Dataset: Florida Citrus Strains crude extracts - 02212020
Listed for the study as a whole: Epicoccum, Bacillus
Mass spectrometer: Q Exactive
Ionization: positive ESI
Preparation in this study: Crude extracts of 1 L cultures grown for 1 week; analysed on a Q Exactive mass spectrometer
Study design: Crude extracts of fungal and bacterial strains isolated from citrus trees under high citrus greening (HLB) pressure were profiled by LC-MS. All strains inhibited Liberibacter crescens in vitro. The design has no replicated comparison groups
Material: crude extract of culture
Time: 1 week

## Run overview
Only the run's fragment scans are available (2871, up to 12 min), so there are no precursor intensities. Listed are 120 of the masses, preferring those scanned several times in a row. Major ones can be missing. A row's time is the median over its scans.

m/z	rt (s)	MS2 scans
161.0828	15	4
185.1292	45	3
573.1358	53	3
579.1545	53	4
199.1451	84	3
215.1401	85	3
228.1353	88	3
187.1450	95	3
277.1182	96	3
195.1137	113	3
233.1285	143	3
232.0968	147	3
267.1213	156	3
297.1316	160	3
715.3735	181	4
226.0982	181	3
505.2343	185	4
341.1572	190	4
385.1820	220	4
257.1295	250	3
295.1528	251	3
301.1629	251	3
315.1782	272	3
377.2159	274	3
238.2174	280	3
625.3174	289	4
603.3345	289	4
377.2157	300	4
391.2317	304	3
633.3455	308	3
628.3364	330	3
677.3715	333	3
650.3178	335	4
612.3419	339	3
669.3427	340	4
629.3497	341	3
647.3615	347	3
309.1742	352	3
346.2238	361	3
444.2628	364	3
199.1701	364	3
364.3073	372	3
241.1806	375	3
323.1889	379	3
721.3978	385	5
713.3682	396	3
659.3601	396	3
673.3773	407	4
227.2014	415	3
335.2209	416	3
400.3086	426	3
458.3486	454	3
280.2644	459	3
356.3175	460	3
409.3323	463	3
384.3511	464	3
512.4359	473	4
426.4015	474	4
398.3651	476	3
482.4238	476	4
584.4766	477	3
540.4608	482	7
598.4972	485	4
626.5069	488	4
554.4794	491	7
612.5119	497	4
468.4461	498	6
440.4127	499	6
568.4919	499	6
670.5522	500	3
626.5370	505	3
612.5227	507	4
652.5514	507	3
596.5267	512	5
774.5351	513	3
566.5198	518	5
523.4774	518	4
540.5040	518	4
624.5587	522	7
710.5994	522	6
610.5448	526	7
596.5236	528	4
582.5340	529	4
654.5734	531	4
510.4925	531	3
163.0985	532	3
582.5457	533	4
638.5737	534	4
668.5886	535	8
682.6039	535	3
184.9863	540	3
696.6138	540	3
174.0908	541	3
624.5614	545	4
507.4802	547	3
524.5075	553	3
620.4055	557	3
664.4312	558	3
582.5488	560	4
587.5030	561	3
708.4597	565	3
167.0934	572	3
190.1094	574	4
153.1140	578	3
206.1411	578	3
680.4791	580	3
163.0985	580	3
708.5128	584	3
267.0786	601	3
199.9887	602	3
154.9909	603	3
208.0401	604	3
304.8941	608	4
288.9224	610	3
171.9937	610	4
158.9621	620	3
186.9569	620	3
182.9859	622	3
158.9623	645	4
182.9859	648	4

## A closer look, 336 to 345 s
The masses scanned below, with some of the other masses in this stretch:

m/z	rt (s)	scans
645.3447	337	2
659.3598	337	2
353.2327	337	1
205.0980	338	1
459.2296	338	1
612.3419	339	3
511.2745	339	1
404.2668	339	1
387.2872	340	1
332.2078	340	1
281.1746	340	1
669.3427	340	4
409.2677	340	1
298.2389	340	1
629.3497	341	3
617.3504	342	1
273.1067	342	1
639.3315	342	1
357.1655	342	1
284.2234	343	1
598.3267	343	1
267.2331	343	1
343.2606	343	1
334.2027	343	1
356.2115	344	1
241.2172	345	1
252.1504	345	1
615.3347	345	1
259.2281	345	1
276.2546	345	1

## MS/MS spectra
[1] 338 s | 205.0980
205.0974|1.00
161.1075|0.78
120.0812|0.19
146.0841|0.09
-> Likely formula C11H12N2O2 ([M+H]+, ion C11H13N2O2+).
Chance of each structure for C11H12N2O2 [M+H]+:
methyl 5,6-dimethylbenzimidazole-1-carboxylate, COC(=O)n1cnc2cc(C)c(C)cc21, p=0.40
Cc1cc2nc(C)n(C(=O)O)c2cc1C (in silico), p=0.04
none of these, p=0.56

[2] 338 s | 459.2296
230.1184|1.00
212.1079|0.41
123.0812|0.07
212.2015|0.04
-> Best ion formula, uncertain: C28H31N2O4+.

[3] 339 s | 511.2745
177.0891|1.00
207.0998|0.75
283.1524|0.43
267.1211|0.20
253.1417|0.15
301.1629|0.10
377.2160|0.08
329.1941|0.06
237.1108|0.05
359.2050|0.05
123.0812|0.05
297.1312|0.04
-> Tentatively COCOCOCN(COC)c1nc(N(COC)COC)nc(N(COC)COCOCOC)n1 (C19H38N6O10, [M+H]+).
Chance of each structure for C19H38N6O10 [M+H]+:
COCOCOCN(COC)c1nc(N(COC)COC)nc(N(COC)COCOCOC)n1, p=0.69
none of these, p=0.31

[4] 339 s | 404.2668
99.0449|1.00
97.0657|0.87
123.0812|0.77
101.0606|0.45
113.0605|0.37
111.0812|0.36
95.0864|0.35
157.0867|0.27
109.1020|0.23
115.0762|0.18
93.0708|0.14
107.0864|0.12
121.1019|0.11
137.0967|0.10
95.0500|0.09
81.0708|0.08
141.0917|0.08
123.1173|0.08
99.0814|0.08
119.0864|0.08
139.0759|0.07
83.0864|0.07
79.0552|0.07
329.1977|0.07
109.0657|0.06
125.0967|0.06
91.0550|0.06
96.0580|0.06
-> Likely formula C20H34O7 ([M+NH4]+, ion C20H38NO7+).

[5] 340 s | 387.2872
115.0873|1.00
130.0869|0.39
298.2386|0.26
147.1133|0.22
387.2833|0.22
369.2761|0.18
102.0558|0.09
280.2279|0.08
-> Best ion formula, uncertain: C20H39N2O5+.

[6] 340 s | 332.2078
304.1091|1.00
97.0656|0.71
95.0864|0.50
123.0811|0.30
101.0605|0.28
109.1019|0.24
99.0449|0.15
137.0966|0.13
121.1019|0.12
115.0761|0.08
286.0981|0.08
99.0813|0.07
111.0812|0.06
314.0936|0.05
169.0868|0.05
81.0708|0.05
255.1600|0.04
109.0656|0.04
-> Likely formula C16H26O6 ([M+NH4]+, ion C16H30NO6+).

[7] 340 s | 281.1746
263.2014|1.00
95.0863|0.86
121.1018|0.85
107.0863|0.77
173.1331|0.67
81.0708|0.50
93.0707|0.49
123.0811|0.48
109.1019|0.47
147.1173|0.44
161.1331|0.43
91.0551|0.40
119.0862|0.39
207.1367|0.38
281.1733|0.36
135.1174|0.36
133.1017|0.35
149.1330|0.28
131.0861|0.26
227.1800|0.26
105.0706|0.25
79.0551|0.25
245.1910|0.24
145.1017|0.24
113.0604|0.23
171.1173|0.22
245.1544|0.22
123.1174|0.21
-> Precursor loses 2 H2O to 245.1544, C5H8O4 to 149.1330, C6H10O4 to 135.1174. Best ion formula, uncertain: C16H25O4+.

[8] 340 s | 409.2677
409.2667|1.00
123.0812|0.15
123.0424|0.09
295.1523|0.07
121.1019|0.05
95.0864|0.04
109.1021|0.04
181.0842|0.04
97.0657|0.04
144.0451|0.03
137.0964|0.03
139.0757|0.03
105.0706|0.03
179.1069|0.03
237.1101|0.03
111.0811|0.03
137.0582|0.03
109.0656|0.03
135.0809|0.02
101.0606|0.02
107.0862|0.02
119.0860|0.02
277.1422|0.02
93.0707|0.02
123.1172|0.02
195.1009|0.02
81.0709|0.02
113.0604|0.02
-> Low-mass fragments fit 123.0812 C8H11O+, 121.1019 C9H13+, 109.1021 C8H13+, 97.0657 C6H9O+, 95.0864 C7H11+.

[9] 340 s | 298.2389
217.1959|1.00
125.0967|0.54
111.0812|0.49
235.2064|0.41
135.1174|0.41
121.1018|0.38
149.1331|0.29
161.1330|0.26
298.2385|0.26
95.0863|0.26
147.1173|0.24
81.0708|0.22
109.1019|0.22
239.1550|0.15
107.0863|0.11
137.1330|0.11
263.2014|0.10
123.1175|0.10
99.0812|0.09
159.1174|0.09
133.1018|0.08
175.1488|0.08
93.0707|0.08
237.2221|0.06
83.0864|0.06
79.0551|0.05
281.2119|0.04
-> The ion is C17H32NO3+. May be an in-source fragment.

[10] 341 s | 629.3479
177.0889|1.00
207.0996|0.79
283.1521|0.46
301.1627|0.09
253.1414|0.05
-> Ranked ion formulas (unconfirmed): C37H50NaO7+, score 0.10.

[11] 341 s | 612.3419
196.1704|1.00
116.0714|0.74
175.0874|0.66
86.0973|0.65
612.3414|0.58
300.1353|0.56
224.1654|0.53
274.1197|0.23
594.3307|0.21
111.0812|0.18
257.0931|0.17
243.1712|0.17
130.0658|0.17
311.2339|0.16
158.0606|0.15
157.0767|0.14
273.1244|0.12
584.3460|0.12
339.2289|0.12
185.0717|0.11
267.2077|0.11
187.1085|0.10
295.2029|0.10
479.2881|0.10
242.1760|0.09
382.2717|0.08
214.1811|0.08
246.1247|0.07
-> Precursor loses H2O to 594.3307, CO to 584.3460. Low-mass fragments fit 157.0767 C10H9N2+, 130.0658 C9H8N+, 116.0714 C5H10NO2+, 111.0812 C7H11O+, 86.0973 C5H12N+. Ranked ion formulas (unconfirmed): C32H46N5O7+, score 0.50. Top candidate: [M+H]+ of C32H45N5O7.

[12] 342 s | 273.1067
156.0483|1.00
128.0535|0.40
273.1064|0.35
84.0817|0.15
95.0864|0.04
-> The ion is C15H17N2OS+.

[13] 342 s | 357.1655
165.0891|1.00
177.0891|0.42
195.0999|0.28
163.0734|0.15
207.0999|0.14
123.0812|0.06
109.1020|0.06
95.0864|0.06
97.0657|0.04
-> Low-mass fragments fit 123.0812 C8H11O+, 109.1020 C8H13+, 95.0864 C7H11+.

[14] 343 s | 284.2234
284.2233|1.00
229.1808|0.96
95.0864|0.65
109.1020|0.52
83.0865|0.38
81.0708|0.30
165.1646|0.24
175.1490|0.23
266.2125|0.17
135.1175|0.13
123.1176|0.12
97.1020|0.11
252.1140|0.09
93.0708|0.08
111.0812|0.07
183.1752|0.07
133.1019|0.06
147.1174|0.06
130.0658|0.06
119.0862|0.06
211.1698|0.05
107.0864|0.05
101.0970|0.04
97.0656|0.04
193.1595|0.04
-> The ion is C16H30NO3+.

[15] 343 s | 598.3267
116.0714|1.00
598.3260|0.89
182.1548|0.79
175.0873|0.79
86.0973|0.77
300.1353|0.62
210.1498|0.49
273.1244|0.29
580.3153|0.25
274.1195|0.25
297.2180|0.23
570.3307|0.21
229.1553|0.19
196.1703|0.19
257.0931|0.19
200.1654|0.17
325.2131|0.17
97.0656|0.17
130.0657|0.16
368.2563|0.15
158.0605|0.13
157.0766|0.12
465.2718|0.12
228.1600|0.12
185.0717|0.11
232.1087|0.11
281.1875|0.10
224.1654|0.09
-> Precursor loses H2O to 580.3153, CO to 570.3307. Low-mass fragments fit 157.0766 C10H9N2+, 130.0657 C9H8N+, 116.0714 C5H10NO2+, 97.0656 C6H9O+, 86.0973 C5H12N+. Ranked ion formulas (unconfirmed): C31H44N5O7+, score 0.21.

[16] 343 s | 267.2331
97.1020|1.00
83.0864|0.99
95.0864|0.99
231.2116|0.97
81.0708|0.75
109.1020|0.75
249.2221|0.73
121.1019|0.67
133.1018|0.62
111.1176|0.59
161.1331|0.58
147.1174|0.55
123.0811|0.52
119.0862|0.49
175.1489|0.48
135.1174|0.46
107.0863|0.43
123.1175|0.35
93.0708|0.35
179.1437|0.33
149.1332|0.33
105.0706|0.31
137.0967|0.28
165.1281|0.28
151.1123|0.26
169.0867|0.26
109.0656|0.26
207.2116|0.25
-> The ion is C17H31O2+.

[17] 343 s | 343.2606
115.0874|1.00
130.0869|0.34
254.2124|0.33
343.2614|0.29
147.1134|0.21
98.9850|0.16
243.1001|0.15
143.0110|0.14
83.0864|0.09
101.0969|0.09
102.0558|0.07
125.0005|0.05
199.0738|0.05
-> Likely formula C18H34N2O4 ([M+H]+, ion C18H35N2O4+).

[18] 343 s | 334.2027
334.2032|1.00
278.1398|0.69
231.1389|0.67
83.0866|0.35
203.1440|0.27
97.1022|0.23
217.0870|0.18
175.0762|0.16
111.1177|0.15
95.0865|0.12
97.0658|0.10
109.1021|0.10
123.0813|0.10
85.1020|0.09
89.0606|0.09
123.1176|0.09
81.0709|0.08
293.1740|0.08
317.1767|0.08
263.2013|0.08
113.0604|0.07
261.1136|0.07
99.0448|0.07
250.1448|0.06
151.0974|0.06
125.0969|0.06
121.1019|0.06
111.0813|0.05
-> The ion is C19H28NO4+.

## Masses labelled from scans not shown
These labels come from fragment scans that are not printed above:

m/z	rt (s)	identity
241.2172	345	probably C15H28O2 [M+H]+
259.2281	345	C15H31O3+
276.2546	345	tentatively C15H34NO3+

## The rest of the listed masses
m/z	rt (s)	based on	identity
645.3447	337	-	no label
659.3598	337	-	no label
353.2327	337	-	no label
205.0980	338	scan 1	probably C11H12N2O2 [M+H]+
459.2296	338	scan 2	tentatively C28H31N2O4+
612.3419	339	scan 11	no label
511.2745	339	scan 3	tentatively COCOCOCN(COC)c1nc(N(COC)COC)nc(N(COC)COCOCOC)n1, C19H38N6O10 [M+H]+
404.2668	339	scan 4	probably C20H34O7 [M+NH4]+
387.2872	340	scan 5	tentatively C20H39N2O5+
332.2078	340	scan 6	probably C16H26O6 [M+NH4]+
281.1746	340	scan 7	tentatively C16H25O4+
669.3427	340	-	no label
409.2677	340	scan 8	no label
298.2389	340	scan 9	C17H32NO3+
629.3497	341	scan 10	no label
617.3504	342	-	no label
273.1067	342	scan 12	C15H17N2OS+
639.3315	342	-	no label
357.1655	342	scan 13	no label
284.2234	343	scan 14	C16H30NO3+
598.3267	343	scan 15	no label
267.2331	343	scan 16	C17H31O2+
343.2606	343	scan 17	probably C18H34N2O4 [M+H]+
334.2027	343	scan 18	C19H28NO4+
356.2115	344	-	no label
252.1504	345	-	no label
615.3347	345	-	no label